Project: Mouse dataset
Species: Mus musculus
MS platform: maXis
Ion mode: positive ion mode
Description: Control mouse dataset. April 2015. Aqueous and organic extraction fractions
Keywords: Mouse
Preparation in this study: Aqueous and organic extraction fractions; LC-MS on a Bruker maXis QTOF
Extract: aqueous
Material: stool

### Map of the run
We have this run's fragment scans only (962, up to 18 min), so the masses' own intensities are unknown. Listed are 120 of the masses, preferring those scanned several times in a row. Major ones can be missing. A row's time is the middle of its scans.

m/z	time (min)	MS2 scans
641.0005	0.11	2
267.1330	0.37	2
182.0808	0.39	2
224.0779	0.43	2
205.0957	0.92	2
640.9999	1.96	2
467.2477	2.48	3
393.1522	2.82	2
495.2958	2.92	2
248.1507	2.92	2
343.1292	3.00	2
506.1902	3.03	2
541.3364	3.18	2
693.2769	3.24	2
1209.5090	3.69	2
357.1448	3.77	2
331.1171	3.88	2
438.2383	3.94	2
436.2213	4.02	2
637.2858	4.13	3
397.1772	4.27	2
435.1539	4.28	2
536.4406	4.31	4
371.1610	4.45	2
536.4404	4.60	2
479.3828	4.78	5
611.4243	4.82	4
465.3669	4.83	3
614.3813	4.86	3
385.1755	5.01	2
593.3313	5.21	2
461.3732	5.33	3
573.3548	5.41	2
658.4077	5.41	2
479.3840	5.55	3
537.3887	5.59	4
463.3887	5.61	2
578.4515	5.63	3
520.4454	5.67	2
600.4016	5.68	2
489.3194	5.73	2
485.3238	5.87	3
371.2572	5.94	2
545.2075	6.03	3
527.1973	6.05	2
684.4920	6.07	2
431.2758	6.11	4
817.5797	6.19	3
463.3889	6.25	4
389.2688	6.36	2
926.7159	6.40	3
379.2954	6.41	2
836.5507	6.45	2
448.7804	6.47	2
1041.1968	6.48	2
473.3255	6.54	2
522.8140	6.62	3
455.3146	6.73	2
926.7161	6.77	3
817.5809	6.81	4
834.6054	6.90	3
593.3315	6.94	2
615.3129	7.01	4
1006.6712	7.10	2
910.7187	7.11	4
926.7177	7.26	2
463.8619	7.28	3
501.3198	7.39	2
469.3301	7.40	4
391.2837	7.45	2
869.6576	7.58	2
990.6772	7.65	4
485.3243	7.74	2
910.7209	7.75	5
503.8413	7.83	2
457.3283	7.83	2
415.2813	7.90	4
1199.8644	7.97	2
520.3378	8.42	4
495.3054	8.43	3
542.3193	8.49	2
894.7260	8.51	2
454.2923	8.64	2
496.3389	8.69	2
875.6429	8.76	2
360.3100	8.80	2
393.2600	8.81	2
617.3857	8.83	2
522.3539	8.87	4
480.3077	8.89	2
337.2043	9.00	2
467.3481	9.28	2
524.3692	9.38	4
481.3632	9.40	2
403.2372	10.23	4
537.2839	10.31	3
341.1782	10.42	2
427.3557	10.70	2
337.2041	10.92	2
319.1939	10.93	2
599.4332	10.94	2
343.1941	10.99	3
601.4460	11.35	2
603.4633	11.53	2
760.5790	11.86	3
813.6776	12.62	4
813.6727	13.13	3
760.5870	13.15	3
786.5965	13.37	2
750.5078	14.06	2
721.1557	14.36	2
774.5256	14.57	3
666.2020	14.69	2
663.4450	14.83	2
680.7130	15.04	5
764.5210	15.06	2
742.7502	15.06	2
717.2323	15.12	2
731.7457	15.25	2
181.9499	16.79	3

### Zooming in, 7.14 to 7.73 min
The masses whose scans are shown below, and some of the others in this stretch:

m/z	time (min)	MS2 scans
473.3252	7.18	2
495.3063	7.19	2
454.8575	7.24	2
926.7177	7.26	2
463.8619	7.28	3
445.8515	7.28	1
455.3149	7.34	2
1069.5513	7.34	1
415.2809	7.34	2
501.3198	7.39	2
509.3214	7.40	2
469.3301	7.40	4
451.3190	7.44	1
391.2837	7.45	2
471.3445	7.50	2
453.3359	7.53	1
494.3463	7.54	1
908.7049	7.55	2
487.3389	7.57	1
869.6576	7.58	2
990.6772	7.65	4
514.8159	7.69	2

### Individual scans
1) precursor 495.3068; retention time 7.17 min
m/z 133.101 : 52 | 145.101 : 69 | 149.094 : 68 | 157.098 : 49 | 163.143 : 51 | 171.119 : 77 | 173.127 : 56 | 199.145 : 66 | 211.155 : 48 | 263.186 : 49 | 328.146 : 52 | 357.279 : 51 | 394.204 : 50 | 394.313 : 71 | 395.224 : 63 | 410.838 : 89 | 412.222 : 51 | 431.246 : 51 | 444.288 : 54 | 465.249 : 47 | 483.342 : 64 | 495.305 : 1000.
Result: Composition C29H44NaO5+; not identified further. Another ion of the same compound would help confirm this.

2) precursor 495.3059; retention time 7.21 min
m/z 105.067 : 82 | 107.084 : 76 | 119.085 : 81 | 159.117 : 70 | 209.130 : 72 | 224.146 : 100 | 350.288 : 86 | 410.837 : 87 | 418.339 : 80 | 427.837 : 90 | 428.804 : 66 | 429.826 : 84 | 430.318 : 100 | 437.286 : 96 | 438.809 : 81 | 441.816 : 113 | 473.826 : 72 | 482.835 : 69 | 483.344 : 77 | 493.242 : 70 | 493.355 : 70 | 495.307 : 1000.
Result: Composition C29H44NaO5+; not identified further. Another ion of the same compound would help confirm this.

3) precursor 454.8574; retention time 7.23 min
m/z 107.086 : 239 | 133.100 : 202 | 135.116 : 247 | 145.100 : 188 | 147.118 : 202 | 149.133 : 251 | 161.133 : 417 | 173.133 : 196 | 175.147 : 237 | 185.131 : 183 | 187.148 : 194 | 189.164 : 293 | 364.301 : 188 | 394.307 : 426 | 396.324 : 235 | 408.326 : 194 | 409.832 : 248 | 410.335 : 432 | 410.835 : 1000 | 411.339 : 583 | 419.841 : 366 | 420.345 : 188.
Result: Low-mass fragments fit 173.133 C13H17+, 161.133 C12H17+, 149.133 C11H17+, 145.100 C11H13+, 107.086 C8H11+.

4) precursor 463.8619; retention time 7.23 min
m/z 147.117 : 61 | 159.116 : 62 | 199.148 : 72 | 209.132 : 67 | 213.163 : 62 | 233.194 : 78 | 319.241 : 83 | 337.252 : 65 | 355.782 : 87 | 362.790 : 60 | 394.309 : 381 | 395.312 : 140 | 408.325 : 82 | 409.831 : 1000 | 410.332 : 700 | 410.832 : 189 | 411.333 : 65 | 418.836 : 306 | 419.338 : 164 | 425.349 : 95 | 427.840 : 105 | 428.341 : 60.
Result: Mass differences fit 2 H2O to 427.840, 3 H2O to 409.831. Low-mass fragments fit 159.116 C12H15+, 147.117 C11H15+.

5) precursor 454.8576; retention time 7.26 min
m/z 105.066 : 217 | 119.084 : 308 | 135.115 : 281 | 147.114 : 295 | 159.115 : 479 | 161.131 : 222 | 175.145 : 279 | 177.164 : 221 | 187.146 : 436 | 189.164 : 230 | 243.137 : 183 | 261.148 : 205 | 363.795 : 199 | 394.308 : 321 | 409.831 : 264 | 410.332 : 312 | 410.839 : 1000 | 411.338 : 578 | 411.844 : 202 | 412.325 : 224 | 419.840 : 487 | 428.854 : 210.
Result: Mass differences fit C3H9NO2 to 363.795.

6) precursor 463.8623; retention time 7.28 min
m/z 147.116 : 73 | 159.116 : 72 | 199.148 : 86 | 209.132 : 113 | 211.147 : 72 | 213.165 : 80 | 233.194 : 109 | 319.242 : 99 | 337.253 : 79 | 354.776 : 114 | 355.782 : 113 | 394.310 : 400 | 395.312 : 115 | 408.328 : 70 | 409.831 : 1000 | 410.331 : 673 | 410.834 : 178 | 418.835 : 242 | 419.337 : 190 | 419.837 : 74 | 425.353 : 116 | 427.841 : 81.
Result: Mass differences fit 3 H2O to 409.831. Low-mass fragments fit 147.116 C11H15+.

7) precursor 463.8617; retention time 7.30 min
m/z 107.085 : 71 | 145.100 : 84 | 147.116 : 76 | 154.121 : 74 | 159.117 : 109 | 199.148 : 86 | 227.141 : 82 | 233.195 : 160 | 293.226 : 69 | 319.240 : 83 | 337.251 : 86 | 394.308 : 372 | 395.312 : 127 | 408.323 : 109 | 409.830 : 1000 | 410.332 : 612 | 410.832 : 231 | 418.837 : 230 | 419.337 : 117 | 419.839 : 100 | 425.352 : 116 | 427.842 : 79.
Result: Mass differences fit CH3NO to 418.837, 3 H2O to 409.830. Low-mass fragments fit 159.117 C12H15+, 147.116 C11H15+, 107.085 C8H11+.

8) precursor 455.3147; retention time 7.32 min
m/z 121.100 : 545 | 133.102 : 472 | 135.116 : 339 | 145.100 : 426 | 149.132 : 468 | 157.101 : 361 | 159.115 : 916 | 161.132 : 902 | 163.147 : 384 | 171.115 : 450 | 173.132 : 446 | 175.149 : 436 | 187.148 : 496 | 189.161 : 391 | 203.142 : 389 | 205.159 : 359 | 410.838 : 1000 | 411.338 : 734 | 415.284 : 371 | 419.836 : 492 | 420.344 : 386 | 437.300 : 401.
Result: Best ion formula, uncertain: C29H43O4+.
Peak assignments: m/z 121.100 C9H13+ | m/z 133.102 C10H13+ | m/z 135.116 C10H15+ | m/z 145.100 C11H13+ | m/z 149.132 C11H17+ | m/z 157.101 C12H13+ | m/z 159.115 C12H15+ | m/z 161.132 C12H17+ | m/z 163.147 C12H19+ | m/z 171.115 C13H15+ | m/z 173.132 C13H17+ | m/z 187.148 C14H19+ | m/z 203.142 C14H19O+ | m/z 205.159 C14H21O+ | m/z 415.284 C26H39O4+ (C3H4 lost) | m/z 437.300 C29H41O3+ (H2O lost)

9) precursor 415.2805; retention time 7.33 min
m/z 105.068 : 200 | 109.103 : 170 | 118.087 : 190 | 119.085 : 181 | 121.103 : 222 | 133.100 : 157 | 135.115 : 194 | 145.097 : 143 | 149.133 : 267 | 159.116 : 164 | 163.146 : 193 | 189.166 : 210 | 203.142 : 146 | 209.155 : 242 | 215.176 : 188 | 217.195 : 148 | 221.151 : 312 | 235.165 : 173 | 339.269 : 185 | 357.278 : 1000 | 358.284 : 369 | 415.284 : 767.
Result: Likely ChenoDeoxyCholic acid, CC(CCC(=O)O)C1CCC2C3C(O)CC4CC(O)CCC4(C)C3CCC12C or a close isomer (C24H40O4, [M+Na]+).
Peak assignments: m/z 119.085 C9H11+ | m/z 133.100 C10H13+ | m/z 135.115 C10H15+ | m/z 149.133 C11H17+ | m/z 159.116 C12H15+ | m/z 203.142 C14H19O+ | m/z 217.195 C16H25+ | m/z 235.165 C13H24NaO2+ | m/z 339.269 C24H35O+ | m/z 357.278 C24H37O2+ | m/z 415.284 C24H40NaO4+ precursor

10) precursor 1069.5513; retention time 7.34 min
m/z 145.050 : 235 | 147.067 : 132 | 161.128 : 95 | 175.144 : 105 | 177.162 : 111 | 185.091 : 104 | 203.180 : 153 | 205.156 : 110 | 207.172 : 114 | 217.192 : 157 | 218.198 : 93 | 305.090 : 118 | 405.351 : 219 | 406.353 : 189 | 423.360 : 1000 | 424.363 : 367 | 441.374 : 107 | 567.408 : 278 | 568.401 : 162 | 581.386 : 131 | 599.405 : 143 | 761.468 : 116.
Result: Likely Soyasaponin bg, CC1=C(O)C(=O)CC(OC2CC(C)(C)CC3C4=CCC5C6(C)CCC(OC7OC(C(=O)O)C(O)C(O)C7OC7OC(CO)C(O)C(O)C7OC7OC(C)C(O)C(O)C7O)C(C)(CO)C6CCC5(C)C4(C)CCC23C)O1 or a close isomer (C54H84O21, [M+H]+).

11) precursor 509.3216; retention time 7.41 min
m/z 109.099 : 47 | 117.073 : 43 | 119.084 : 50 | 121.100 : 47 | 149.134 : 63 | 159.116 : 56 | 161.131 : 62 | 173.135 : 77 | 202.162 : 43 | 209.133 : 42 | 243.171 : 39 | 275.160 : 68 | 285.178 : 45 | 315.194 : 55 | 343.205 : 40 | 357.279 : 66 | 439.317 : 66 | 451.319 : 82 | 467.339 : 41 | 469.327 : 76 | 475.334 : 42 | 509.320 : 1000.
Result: Best ion formula, uncertain: C30H46NaO5+.
Peak assignments: m/z 121.100 C9H13+ | m/z 159.116 C12H15+ | m/z 161.131 C12H17+ | m/z 209.133 C16H17+ | m/z 243.171 C15H24NaO+ | m/z 275.160 C15H24NaO3+ | m/z 357.279 C24H37O2+ | m/z 509.320 C30H46NaO5+ precursor

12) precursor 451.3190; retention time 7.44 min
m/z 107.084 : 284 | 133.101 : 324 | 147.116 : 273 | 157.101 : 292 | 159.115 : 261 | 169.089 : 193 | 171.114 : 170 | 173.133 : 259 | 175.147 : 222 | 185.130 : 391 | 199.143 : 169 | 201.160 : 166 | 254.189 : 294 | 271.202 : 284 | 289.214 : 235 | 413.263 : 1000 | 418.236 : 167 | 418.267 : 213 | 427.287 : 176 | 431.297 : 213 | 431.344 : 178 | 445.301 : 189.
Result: Best ion formula, uncertain: C30H43O3+. Some main peaks are unassigned, so the spectrum may be mixed.

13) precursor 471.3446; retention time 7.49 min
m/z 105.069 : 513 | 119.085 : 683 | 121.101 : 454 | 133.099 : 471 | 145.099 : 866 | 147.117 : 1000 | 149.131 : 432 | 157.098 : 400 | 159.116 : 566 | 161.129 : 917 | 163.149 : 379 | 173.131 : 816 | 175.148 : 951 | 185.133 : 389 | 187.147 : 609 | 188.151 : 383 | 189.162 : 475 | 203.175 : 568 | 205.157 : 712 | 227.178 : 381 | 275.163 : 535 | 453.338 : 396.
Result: C30H47O4+; most likely C30H46O4 as [M+H]+. No structure assigned. Class: Prenol lipids.
Peak assignments: m/z 105.069 C8H9+ | m/z 119.085 C9H11+ | m/z 121.101 C9H13+ | m/z 147.117 C11H15+ | m/z 149.131 C11H17+ | m/z 159.116 C12H15+ | m/z 173.131 C13H17+ | m/z 175.148 C13H19+ | m/z 185.133 C14H17+ | m/z 187.147 C14H19+ | m/z 189.162 C14H21+ | m/z 205.157 C14H21O+ | m/z 227.178 C17H23+ | m/z 275.163 C17H23O3+

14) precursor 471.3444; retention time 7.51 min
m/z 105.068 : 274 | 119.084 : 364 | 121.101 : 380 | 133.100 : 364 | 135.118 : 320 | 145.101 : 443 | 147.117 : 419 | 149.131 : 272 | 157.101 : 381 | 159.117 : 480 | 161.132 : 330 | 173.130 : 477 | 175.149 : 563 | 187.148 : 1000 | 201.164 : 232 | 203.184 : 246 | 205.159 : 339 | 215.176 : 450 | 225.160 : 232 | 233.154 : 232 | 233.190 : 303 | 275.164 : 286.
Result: C30H47O4+; most likely C30H46O4 as [M+H]+. No structure assigned. Class: Prenol lipids.
Peak assignments: m/z 105.068 C8H9+ | m/z 119.084 C9H11+ | m/z 121.101 C9H13+ | m/z 133.100 C10H13+ | m/z 145.101 C11H13+ | m/z 149.131 C11H17+ | m/z 157.101 C12H13+ | m/z 159.117 C12H15+ | m/z 161.132 C12H17+ | m/z 175.149 C13H19+ | m/z 187.148 C14H19+ | m/z 201.164 C15H21+ | m/z 205.159 C14H21O+ | m/z 233.154 C15H21O2+ | m/z 233.190 C16H25O+ | m/z 275.164 C17H23O3+

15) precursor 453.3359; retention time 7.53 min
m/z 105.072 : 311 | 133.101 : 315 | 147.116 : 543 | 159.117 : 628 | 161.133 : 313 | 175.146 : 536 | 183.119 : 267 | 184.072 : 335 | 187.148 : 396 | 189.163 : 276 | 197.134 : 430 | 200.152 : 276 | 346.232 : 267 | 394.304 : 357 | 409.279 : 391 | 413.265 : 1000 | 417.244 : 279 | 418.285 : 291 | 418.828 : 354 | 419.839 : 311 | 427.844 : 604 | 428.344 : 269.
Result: Low-mass fragments fit 161.133 C12H17+, 159.117 C12H15+, 147.116 C11H15+, 133.101 C10H13+.

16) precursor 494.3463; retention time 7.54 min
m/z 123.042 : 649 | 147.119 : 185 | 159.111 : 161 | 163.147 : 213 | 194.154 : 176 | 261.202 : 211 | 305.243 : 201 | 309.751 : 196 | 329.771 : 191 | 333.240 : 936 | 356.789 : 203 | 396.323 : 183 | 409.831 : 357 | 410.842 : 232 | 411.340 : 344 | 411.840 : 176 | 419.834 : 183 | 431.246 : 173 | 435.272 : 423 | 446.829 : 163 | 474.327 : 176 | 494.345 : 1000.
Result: Best ion formula, uncertain: C28H48NO6+. Some main peaks are unassigned, so the spectrum may be mixed.

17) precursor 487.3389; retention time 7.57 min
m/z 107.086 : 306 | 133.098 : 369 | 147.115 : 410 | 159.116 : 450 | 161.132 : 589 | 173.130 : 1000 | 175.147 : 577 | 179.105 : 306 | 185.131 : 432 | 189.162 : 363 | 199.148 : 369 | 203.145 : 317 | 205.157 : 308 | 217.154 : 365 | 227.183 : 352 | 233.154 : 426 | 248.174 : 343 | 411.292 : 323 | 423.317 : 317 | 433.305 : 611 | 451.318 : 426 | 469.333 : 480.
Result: Composition C30H47O5+; not identified further.
Peak assignments: m/z 107.086 C8H11+ | m/z 159.116 C12H15+ | m/z 161.132 C12H17+ | m/z 175.147 C13H19+ | m/z 179.105 C11H15O2+ | m/z 185.131 C14H17+ | m/z 189.162 C14H21+ | m/z 199.148 C15H19+ | m/z 205.157 C14H21O+ | m/z 233.154 C15H21O2+ | m/z 248.174 C16H24O2+• | m/z 433.305 C30H41O2+ (3 H2O lost) | m/z 451.318 C30H43O3+ (2 H2O lost)
Candidates for C30H46O5 [M+H]+, with the chance of each: actinidic acid, C=C1CCC2(C(=O)O)CCC3(C)C(=CCC4C5(C)CC(O)C(O)C(C)(CO)C5CCC43C)C2C1C, p=17% | none of these, p=83%

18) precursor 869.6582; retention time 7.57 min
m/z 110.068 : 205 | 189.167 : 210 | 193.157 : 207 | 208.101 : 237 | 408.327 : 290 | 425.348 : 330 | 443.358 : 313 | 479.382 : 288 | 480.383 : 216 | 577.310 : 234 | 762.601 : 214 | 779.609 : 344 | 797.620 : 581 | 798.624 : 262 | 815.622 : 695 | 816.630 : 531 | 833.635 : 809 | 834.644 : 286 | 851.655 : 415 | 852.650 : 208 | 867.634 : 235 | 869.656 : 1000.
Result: Best ion formula, uncertain: C52H89N2O8+. This scan alone may not settle the call.
Peak assignments: m/z 193.157 C13H21O+ | m/z 479.382 C28H51N2O4+ | m/z 480.383 C32H50NO2+ | m/z 762.601 C49H80NO5+ | m/z 815.622 C52H83N2O5+ (3 H2O lost) | m/z 816.630 C49H86NO8+ (C3H3N lost) | m/z 833.635 C52H85N2O6+ (2 H2O lost) | m/z 834.644 C52H86N2O6+• | m/z 852.650 C52H88N2O7+• | m/z 869.656 C52H89N2O8+ precursor
Candidates for C52H88N2O8 [M+H]+, with the chance of each: CC(CCC(=O)NCCCN(C)C(=O)CCC(C)C1CCC2C3C(O)CC4CC(O)CCC4(C)C3CC(O)C12C)C1CCC2C3C(O)CC4CC(O)CCC4(C)C3CC(O)C12C, p=31% | none of these, p=69%

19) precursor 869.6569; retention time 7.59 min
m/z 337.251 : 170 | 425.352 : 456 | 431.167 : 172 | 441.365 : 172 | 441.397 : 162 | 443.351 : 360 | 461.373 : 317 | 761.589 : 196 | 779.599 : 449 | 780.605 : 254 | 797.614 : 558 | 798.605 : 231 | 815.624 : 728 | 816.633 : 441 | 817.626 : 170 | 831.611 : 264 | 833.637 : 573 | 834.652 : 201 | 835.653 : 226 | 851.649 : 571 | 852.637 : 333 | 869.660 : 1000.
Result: C52H89N2O8+; most likely C52H88N2O8 as [M+H]+. No structure assigned. Class: Steroids and steroid derivatives.
Peak assignments: m/z 337.251 C24H33O+ | m/z 425.352 C28H45N2O+ | m/z 431.167 C23H27O8+ | m/z 441.365 C25H49N2O4+ | m/z 441.397 C30H51NO+• | m/z 443.351 C29H47O3+ | m/z 761.589 C46H81O8+ | m/z 779.599 C52H79N2O3+ | m/z 780.605 C49H82NO6+ (C3H7NO2 lost) | m/z 797.614 C52H81N2O4+ | m/z 798.605 C52H80NO5+ | m/z 815.624 C52H83N2O5+ (3 H2O lost) | m/z 816.633 C49H86NO8+ (C3H3N lost) | m/z 833.637 C52H85N2O6+ (2 H2O lost) | m/z 851.649 C52H87N2O7+ (H2O lost) | m/z 852.637 C52H86NO8+ (NH3 lost)
Candidates for C52H88N2O8 [M+H]+, with the chance of each: CC(CCC(=O)NCCCN(C)C(=O)CCC(C)C1CCC2C3C(O)CC4CC(O)CCC4(C)C3CC(O)C12C)C1CCC2C3C(O)CC4CC(O)CCC4(C)C3CC(O)C12C, p=49% | none of these, p=51%

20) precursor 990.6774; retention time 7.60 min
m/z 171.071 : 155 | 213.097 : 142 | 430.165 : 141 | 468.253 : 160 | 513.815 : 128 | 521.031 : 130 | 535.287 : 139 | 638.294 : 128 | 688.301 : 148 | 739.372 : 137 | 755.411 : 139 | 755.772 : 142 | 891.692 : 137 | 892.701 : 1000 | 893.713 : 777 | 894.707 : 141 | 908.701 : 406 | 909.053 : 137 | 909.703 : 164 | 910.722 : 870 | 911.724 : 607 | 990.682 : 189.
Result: Mass differences fit SO3 to 910.722, H3PO4 to 892.701.

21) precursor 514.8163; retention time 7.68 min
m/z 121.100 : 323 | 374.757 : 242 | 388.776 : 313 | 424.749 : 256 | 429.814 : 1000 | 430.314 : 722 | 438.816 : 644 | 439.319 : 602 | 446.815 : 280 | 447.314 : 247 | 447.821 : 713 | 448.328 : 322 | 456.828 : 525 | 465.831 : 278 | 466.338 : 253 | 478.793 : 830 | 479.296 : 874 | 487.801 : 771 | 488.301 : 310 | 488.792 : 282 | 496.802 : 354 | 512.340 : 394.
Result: Mass differences fit H2O to 496.802, 2 H2O to 478.793.

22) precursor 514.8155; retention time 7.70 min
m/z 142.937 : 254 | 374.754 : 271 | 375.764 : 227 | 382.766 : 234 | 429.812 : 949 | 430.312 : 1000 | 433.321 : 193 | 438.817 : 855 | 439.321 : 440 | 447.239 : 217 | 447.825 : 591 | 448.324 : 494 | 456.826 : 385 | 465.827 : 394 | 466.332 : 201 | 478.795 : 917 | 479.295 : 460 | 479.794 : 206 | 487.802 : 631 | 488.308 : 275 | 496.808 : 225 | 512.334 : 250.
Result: Mass differences fit HCN to 487.802, 2 H2O to 478.795.

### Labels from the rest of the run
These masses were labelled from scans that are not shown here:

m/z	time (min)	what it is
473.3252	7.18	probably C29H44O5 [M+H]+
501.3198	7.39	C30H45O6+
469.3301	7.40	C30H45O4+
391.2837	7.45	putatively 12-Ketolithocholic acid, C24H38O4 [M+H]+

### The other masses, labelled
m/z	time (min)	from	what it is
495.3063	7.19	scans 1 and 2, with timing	probably [M+Na]+ of the molecule that gives 473.3252 (C29H44O5)
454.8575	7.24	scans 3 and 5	unknown
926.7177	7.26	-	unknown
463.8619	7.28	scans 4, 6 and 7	unknown
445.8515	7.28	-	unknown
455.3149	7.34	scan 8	tentatively C29H43O4+
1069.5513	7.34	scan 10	likely Soyasaponin bg or an isomer, C54H84O21 [M+H]+
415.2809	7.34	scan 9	likely ChenoDeoxyCholic acid or an isomer, C24H40O4 [M+Na]+
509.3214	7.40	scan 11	tentatively C30H46NaO5+
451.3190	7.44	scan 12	tentatively C30H43O3+ (the spectrum may be mixed)
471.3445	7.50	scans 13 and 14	probably C30H46O4 [M+H]+
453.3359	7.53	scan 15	unknown
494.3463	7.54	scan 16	tentatively C28H48NO6+ (the spectrum may be mixed)
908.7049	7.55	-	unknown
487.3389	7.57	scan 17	C30H47O5+
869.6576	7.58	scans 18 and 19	probably C52H88N2O8 [M+H]+
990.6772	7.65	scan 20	unknown
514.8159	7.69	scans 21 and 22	unknown

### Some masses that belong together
- At 7.18 min, 2 masses probably come from one molecule, C29H44O5: 473.3252 [M+H]+ and 495.3063 [M+Na]+.